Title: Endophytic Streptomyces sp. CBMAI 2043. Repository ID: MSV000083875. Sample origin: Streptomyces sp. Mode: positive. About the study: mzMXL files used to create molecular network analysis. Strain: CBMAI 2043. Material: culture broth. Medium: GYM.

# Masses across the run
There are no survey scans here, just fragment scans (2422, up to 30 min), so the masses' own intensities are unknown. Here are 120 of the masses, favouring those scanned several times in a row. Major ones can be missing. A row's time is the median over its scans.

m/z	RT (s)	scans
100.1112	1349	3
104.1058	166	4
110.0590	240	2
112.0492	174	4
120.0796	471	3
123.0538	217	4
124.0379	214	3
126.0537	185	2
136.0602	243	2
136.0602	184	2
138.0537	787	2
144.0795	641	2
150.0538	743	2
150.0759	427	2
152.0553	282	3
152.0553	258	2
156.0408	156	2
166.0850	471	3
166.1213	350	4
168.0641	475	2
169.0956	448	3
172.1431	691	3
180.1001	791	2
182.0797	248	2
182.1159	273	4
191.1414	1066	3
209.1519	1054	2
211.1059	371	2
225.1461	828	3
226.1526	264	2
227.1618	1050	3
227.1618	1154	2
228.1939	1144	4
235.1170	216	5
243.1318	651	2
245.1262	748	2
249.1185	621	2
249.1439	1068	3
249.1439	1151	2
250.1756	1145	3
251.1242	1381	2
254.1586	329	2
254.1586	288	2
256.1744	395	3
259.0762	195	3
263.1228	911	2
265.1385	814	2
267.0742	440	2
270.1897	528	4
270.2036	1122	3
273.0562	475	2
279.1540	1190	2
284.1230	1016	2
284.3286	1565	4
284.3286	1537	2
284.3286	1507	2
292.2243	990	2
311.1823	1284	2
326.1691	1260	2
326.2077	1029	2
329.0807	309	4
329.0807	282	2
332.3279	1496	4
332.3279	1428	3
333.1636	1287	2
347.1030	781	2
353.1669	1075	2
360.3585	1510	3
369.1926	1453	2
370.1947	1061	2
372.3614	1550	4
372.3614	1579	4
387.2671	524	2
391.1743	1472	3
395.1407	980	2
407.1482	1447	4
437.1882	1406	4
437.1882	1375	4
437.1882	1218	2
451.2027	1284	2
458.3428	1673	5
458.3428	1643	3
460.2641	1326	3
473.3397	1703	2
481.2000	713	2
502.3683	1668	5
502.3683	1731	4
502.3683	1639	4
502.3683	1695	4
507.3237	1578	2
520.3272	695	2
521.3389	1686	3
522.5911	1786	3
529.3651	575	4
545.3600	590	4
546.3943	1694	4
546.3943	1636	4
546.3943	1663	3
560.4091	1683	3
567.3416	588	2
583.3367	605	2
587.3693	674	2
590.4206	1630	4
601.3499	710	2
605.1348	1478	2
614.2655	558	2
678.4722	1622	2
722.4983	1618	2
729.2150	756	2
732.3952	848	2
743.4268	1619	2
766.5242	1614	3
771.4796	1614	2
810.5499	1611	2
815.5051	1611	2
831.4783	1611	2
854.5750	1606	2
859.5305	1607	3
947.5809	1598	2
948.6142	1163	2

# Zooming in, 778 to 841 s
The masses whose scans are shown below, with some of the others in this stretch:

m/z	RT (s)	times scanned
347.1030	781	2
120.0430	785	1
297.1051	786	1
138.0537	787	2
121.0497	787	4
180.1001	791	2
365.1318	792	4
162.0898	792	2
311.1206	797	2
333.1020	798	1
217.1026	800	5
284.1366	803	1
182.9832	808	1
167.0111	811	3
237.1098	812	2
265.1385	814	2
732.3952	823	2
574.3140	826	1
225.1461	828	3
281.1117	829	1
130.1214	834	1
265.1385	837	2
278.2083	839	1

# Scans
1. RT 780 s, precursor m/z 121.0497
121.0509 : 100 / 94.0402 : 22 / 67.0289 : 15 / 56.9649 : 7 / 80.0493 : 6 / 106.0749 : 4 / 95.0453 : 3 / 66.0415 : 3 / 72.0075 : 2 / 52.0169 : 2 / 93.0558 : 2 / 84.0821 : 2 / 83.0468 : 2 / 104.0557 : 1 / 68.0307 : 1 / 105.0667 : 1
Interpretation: Tentatively Purine, c1ncc2nc[nH]c2n1 (C5H4N4, [M+H]+). This scan alone may not settle the call. Estimated probability 0.67.
Candidates for C5H4N4 [M+H]+, with the chance of each: Purine, c1ncc2nc[nH]c2n1 (0.67) | 2-(1H-azirin-2-yl)-1,3,5-triazine, C1=C(c2ncncn2)N1 (0.05) | 1H-pyrrolo[2,3-d]imidazol-5-imine, N=C1C=c2[nH]cnc2=N1 (0.05) | 2,4,7,8-tetrazabicyclo[4.2.1]nona-1(8),2,4,6(9)-tetraene, C1=NC=Nc2cc1[nH]n2 (0.03) | none of these (0.20)
Fragment ions: 121.0509 C5H5N4+ precursor | 94.0402 C4H4N3+ | 67.0289 C3H3N2+

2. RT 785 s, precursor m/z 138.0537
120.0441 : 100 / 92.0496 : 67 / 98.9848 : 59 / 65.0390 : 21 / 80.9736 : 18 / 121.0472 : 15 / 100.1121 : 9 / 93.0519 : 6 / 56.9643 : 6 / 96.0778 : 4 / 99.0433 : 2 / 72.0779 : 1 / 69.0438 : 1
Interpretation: The ion is C7H8NO2+. Another ion of the same compound would help confirm this. Estimated probability 0.96.
Fragment ions: 120.0441 C7H6NO+ | 92.0496 C6H6N+ | 65.0390 C5H5+

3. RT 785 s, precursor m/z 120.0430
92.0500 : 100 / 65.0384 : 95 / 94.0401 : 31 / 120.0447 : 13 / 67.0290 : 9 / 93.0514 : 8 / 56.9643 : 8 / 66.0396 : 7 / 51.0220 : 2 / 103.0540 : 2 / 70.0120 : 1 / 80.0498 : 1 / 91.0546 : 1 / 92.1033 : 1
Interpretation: Tentatively 2-Aminobenzoic acid, Nc1ccccc1C(=O)O (C7H7NO2, [M+H-H2O]+). Another ion of the same compound would help confirm this. Estimated probability 0.56.
Fragment ions: 120.0447 C7H6NO+ precursor | 92.0500 C6H6N+ | 65.0384 C5H5+

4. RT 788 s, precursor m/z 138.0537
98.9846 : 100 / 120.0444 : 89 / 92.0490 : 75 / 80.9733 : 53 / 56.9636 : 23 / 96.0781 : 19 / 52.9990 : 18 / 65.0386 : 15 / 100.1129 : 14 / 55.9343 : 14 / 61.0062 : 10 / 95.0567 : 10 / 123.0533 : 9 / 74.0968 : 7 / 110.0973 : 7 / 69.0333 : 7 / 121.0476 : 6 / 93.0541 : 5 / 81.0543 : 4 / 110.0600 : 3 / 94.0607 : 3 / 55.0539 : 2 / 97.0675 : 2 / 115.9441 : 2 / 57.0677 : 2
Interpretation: Elutes with scan 3, and the two masses fit one molecule, C7H7NO2, as [M+H-H2O]+ there and [M+H]+ here. That would make the ion C7H8NO2+.

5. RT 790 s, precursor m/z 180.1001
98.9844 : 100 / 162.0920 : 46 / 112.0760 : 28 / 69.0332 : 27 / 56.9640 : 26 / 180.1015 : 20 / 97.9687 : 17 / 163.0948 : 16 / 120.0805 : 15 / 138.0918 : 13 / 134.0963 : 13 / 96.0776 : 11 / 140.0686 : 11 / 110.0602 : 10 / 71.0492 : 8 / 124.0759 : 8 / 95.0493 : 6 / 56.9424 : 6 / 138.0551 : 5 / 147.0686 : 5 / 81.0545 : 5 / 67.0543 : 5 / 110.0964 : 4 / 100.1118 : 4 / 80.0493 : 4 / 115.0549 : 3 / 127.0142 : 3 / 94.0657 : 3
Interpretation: Likely formula C10H13NO2 ([M+H]+, ion C10H14NO2+). Much of the strong signal is not assigned to this ion.

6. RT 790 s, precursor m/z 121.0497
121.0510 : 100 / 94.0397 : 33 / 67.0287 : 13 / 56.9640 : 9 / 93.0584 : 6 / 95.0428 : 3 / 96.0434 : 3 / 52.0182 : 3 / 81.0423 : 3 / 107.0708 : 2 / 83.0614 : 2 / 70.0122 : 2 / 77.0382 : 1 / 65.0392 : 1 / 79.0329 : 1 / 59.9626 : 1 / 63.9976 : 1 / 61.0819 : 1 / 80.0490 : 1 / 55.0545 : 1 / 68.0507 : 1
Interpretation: Tentatively Purine, c1ncc2nc[nH]c2n1 (C5H4N4, [M+H]+). Estimated probability 0.69.
Candidates for C5H4N4 [M+H]+, with the chance of each: Purine, c1ncc2nc[nH]c2n1 (0.69) | 2,4,7,8-tetrazabicyclo[4.2.1]nona-1(8),2,4,6(9)-tetraene, C1=NC=Nc2cc1[nH]n2 (0.03) | none of these (0.28)
Fragment ions: 121.0510 C5H5N4+ precursor | 94.0397 C4H4N3+ | 67.0287 C3H3N2+ | 52.0182 C3H2N+

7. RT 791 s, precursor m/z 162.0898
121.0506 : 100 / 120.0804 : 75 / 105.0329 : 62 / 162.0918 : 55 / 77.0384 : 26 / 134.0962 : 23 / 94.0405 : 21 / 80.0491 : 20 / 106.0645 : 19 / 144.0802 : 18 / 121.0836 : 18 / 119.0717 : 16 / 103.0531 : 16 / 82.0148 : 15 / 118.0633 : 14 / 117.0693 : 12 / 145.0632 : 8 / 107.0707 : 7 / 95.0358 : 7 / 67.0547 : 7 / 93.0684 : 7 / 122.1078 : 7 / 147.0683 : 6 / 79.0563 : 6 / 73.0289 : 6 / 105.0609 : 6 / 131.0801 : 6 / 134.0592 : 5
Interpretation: Likely formula C10H11NO ([M+H]+, ion C10H12NO+). Estimated probability 0.90.
Candidates for C10H11NO [M+H]+, with the chance of each: 3,4-dihydro-4-[(5-methyl-2-furanyl)methylene]-2H-pyrrole, Cc1ccc(C=C2C=NCC2)o1 (0.14) | 1,3,4,5-tetrahydro-1-benzazepin-2-one, O=C1CCCc2ccccc2N1 (0.03) | none of these (0.83)
Fragment ions: 162.0918 C10H12NO+ precursor | 144.0802 C10H10N+ | 134.0962 C9H12N+ | 134.0592 C8H8NO+ | 120.0804 C8H10N+ | 117.0693 C9H9+ | 106.0645 C7H8N+ | 105.0329 C7H5O+ | 94.0405 C6H6O+• | 80.0491 C5H6N+ | 77.0384 C6H5+ | 67.0547 C5H7+

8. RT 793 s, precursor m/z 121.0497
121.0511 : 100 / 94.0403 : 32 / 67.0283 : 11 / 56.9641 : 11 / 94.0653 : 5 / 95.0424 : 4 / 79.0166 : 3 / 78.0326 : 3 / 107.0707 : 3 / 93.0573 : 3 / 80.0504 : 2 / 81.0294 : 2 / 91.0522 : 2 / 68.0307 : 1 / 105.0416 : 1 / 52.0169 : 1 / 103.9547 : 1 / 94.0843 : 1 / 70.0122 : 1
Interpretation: Tentatively Purine, c1ncc2nc[nH]c2n1 (C5H4N4, [M+H]+). This scan alone may not settle the call. Estimated probability 0.67.
Candidates for C5H4N4 [M+H]+, with the chance of each: Purine, c1ncc2nc[nH]c2n1 (0.67) | 2-(1H-azirin-2-yl)-1,3,5-triazine, C1=C(c2ncncn2)N1 (0.05) | 1H-pyrrolo[2,3-d]imidazol-5-imine, N=C1C=c2[nH]cnc2=N1 (0.05) | 2,4,7,8-tetrazabicyclo[4.2.1]nona-1(8),2,4,6(9)-tetraene, C1=NC=Nc2cc1[nH]n2 (0.03) | none of these (0.20)
Fragment ions: 121.0511 C5H5N4+ precursor | 94.0403 C4H4N3+ | 79.0166 C3HN3+• | 67.0283 C3H3N2+

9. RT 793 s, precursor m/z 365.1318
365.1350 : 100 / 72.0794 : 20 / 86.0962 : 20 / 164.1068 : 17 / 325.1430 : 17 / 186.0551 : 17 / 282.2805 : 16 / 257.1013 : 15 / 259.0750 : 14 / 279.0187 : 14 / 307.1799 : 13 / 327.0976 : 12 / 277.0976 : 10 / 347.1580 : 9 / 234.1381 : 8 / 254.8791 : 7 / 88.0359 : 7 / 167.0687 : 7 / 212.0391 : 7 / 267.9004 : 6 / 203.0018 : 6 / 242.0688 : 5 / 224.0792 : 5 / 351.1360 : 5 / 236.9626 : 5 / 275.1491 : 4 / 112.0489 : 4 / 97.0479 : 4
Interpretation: Fragments with one fitting formula: 164.1068 C10H14NO+, 86.0962 C5H12N+. Possible markers: 86.0962 (leucine or isoleucine immonium). No confident formula. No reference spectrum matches.

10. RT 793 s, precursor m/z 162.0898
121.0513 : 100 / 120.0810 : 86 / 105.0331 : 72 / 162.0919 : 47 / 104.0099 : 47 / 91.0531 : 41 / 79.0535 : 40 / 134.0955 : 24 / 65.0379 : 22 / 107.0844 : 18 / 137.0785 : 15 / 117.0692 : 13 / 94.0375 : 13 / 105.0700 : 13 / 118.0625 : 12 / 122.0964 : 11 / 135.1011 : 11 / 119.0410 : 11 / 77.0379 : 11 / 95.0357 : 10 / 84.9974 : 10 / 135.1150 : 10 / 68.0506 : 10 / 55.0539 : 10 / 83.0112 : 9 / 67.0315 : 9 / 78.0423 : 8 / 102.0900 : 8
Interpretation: Likely formula C10H11NO ([M+H]+, ion C10H12NO+). Estimated probability 0.84.
Fragment ions: 162.0919 C10H12NO+ precursor | 134.0955 C9H12N+ | 121.0513 C7H7NO+• | 120.0810 C8H10N+ | 117.0692 C9H9+ | 105.0700 C8H9+ | 105.0331 C7H5O+ | 95.0357 C5H5NO+• | 79.0535 C6H7+ | 77.0379 C6H5+ | 65.0379 C5H5+ | 55.0539 C4H7+

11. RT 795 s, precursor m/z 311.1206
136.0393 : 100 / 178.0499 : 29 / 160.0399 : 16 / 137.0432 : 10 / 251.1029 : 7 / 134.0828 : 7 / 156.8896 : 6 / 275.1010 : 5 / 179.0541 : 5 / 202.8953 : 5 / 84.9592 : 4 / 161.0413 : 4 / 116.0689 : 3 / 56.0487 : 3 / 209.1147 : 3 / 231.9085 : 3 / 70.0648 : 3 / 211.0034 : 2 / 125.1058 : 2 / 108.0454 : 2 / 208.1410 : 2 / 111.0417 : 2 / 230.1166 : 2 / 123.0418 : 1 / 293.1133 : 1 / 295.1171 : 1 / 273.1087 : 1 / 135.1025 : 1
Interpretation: Likely formula C14H18N2O6 ([M+H]+, ion C14H19N2O6+). Estimated probability 0.95.
Candidates for C14H18N2O6 [M+H]+, with the chance of each: COC(=O)C(NC(=O)c1cccc(NC(C)=O)c1O)C(C)O (in silico) (0.14) | none of these (0.86)
Fragment ions: 251.1029 C12H15N2O4+ | 178.0499 C9H8NO3+ | 160.0399 C9H6NO2+ | 136.0393 C7H6NO2+

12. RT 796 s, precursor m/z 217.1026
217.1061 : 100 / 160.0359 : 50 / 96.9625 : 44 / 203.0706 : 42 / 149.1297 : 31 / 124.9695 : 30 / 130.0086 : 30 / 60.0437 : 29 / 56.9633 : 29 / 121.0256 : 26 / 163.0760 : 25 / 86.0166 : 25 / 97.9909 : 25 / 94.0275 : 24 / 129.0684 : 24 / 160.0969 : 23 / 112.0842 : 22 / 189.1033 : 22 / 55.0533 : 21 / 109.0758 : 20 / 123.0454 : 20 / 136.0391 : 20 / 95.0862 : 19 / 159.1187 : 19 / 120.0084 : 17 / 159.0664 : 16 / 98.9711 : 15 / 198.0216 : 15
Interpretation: No confident formula. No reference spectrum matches.

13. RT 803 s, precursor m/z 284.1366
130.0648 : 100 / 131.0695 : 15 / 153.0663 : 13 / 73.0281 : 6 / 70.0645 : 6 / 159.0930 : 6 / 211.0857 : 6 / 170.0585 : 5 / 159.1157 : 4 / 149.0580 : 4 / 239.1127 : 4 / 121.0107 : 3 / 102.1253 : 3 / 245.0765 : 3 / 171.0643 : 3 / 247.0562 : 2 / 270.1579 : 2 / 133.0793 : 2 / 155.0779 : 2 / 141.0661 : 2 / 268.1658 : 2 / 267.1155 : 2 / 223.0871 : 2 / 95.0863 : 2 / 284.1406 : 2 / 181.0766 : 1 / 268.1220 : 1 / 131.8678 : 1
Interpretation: cyclo(L-Trp-L-Pro), O=C1NC(Cc2c[nH]c3ccccc23)C(=O)N2CCCC12 or a close isomer (C16H17N3O2, [M+H]+). Estimated probability 0.93. Class: Carboxylic acids and derivatives.
Fragment ions: 284.1406 C16H18N3O2+ precursor | 211.0857 C13H11N2O+ | 153.0663 C7H9N2O2+ | 130.0648 C9H8N+ | 73.0281 C3H5O2+ | 70.0645 C4H8N+

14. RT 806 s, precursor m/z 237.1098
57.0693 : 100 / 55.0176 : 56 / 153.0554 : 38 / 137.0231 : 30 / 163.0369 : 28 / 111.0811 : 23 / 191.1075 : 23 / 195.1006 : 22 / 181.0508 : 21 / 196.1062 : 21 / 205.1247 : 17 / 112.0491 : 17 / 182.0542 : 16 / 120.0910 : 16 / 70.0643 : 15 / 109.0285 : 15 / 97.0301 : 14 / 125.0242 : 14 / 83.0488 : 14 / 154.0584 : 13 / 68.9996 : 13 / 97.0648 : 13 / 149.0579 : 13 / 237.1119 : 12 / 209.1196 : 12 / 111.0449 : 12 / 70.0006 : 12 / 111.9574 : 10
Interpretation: Mass differences fit C2H2O to 195.1006, CH2O2 to 191.1075. Fragments with one fitting formula: 97.0648 C6H9O+, 83.0488 C5H7O+, 57.0693 C4H9+, 55.0176 C3H3O+. No confident formula. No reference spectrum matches.

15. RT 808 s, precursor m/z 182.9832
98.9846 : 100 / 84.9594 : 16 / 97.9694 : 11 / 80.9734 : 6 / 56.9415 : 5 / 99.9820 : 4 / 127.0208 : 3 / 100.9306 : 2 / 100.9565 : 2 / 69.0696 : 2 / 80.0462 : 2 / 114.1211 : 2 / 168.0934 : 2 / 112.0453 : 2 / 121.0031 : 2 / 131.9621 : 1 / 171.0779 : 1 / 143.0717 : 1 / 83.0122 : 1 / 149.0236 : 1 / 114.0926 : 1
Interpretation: Reads as inorganic or metal-containing ion. Estimated probability 0.80.

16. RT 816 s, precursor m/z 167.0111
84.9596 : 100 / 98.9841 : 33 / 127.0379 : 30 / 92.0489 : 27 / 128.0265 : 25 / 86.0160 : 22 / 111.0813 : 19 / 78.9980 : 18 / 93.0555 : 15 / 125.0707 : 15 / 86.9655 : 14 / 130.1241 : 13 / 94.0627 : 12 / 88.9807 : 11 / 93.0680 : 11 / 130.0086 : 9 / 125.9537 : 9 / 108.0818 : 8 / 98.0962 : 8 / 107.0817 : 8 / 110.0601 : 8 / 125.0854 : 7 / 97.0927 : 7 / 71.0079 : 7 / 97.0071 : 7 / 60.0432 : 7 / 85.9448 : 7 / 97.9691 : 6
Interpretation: Fragments with one fitting formula: 92.0489 C6H6N+. No confident formula. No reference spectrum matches.

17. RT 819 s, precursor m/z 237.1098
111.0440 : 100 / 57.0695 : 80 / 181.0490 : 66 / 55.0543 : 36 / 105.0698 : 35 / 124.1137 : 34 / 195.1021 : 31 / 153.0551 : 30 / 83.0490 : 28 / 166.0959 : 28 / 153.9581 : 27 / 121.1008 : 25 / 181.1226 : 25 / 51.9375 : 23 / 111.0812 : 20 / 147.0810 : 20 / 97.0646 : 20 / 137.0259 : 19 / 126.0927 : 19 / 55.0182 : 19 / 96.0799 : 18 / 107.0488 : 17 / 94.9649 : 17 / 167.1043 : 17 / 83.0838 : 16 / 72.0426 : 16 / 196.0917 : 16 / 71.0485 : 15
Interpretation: Likely formula C13H16O4 ([M+H]+, ion C13H17O4+). Estimated probability 0.92.
Fragment ions: 195.1021 C11H15O3+ | 181.1226 C11H17O2+ | 181.0490 C9H9O4+ | 153.0551 C8H9O3+ | 147.0810 C10H11O+ | 121.1008 C9H13+ | 111.0812 C7H11O+ | 111.0440 C6H7O2+ | 107.0488 C7H7O+ | 105.0698 C8H9+ | 97.0646 C6H9O+ | 83.0490 C5H7O+ | 71.0485 C4H7O+ | 57.0695 C4H9+ | 55.0543 C4H7+ | 55.0182 C3H3O+

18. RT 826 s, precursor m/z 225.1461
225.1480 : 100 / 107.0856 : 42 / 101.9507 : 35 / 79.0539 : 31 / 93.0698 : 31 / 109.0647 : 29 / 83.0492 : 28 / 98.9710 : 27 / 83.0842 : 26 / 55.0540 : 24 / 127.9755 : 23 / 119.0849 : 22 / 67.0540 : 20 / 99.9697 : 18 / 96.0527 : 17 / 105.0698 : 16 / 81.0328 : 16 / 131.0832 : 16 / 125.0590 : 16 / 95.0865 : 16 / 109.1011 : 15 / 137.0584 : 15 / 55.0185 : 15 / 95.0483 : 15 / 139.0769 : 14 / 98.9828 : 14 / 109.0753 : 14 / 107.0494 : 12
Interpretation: The ion is C13H21O3+. Estimated probability 0.97.
Fragment ions: 225.1480 C13H21O3+ precursor | 125.0590 C7H9O2+ | 119.0849 C9H11+ | 109.1011 C8H13+ | 109.0647 C7H9O+ | 107.0856 C8H11+ | 107.0494 C7H7O+ | 105.0698 C8H9+ | 95.0483 C6H7O+ | 93.0698 C7H9+ | 83.0492 C5H7O+ | 81.0328 C5H5O+ | 79.0539 C6H7+ | 67.0540 C5H7+ | 55.0540 C4H7+ | 55.0185 C3H3O+

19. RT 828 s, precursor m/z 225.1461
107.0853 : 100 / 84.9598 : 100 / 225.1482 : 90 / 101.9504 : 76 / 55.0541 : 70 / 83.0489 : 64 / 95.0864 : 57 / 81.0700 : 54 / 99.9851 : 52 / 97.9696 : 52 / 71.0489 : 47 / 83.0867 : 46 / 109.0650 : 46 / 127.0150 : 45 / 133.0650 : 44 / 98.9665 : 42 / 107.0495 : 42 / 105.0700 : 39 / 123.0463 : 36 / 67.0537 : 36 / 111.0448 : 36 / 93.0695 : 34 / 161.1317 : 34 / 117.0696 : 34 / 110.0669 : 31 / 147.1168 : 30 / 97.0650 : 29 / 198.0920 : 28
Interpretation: The ion is C13H21O3+. Estimated probability 0.92.
Fragment ions: 225.1482 C13H21O3+ precursor | 161.1317 C12H17+ | 147.1168 C11H15+ | 117.0696 C9H9+ | 111.0448 C6H7O2+ | 109.0650 C7H9O+ | 107.0853 C8H11+ | 107.0495 C7H7O+ | 105.0700 C8H9+ | 97.0650 C6H9O+ | 95.0864 C7H11+ | 93.0695 C7H9+ | 83.0489 C5H7O+ | 81.0700 C6H9+ | 71.0489 C4H7O+ | 67.0537 C5H7+ | 55.0541 C4H7+

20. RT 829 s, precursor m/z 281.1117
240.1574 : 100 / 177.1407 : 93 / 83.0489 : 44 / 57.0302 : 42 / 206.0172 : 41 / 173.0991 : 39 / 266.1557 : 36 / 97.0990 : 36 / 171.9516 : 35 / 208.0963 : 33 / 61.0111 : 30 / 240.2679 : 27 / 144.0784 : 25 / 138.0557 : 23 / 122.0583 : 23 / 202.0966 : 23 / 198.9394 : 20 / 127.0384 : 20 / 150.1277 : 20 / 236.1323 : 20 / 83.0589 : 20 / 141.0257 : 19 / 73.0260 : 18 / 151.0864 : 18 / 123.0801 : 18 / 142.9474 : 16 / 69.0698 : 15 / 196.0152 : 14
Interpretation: Fragments with one fitting formula: 151.0864 C8H11N2O+, 150.1277 C10H16N+, 123.0801 C8H11O+, 83.0489 C5H7O+, 69.0698 C5H9+. No confident formula. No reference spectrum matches.

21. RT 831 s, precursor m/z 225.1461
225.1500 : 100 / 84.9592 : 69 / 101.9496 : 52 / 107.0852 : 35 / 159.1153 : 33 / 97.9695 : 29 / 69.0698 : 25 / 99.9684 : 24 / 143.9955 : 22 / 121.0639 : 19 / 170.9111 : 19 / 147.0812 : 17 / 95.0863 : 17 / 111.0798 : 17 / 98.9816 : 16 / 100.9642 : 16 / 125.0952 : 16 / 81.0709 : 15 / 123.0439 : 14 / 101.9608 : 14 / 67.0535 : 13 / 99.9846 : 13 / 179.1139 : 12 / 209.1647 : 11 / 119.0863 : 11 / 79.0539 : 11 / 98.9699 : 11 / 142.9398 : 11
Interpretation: Fragments with one fitting formula: 69.0698 C5H9+. No confident formula. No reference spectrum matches.

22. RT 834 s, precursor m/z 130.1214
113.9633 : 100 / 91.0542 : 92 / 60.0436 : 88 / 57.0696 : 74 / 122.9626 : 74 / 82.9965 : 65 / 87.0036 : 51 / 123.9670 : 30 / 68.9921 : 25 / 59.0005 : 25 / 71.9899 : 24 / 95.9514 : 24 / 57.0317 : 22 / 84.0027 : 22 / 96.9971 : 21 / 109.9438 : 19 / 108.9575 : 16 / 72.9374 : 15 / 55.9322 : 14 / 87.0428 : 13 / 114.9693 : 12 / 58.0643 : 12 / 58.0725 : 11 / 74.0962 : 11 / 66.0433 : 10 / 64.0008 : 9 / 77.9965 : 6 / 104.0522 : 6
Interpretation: Likely formula C7H15NO ([M+H]+, ion C7H16NO+). Much of the strong signal is not assigned to this ion.

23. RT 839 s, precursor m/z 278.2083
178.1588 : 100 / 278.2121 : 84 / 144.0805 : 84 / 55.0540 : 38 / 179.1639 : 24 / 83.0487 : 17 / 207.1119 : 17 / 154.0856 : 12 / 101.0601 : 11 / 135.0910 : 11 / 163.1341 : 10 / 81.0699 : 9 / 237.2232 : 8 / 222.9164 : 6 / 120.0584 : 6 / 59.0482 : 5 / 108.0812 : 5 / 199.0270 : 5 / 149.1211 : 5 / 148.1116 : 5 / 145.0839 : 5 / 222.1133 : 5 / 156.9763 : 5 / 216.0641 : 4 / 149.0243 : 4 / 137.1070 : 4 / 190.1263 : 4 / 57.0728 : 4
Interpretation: Tentative composition C17H28NO2+. Estimated probability 0.83.
Fragment ions: 278.2121 C17H28NO2+ precursor | 178.1588 C12H20N+ | 154.0856 C8H12NO2+ | 148.1116 C10H14N+ | 144.0805 C10H10N+ | 108.0812 C7H10N+ | 101.0601 C5H9O2+ | 83.0487 C5H7O+ | 81.0699 C6H9+ | 59.0482 C3H7O+ | 55.0540 C4H7+

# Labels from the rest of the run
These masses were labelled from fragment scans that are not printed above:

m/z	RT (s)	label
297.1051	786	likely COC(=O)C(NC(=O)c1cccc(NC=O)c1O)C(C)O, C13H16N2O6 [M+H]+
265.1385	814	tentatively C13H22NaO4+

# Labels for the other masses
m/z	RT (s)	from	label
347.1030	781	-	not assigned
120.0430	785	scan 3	tentatively 2-Aminobenzoic acid, C7H7NO2 [M+H-H2O]+
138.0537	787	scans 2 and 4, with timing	probably [M+H]+ of the molecule that gives 120.0430 (tentatively 2-Aminobenzoic acid)
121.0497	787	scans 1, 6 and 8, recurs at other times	tentatively Purine, C5H4N4 [M+H]+ (perhaps background, or a peak's tail)
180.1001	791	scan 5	probably C10H13NO2 [M+H]+ (the spectrum may be mixed)
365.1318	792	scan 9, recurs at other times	not assigned (perhaps background, or a peak's tail)
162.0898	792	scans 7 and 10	probably C10H11NO [M+H]+
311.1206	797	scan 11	probably C14H18N2O6 [M+H]+
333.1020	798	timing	probably [M+Na]+ of the molecule that gives 311.1206 (C14H18N2O6)
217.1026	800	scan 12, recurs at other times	not assigned (perhaps background, or a peak's tail)
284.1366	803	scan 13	cyclo(L-Trp-L-Pro) or an isomer, C16H17N3O2 [M+H]+
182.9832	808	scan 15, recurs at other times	probably an inorganic or metal-containing ion (perhaps background, or a peak's tail)
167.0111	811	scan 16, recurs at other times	not assigned (perhaps background, or a peak's tail)
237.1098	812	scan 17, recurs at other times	probably C13H16O4 [M+H]+ (perhaps background, or a peak's tail)
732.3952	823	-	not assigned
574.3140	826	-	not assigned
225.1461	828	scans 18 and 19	C13H21O3+
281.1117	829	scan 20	not assigned
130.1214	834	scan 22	probably C7H15NO [M+H]+ (the spectrum may be mixed)
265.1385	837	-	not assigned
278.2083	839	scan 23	tentatively C17H28NO2+

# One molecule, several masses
- At 785 s, 2 masses probably come from one molecule, tentatively 2-Aminobenzoic acid (C7H7NO2): 120.0430 [M+H-H2O]+ and 138.0537 [M+H]+.
- At 797 s, 2 masses probably come from one molecule, C14H18N2O6: 311.1206 [M+H]+ and 333.1020 [M+Na]+.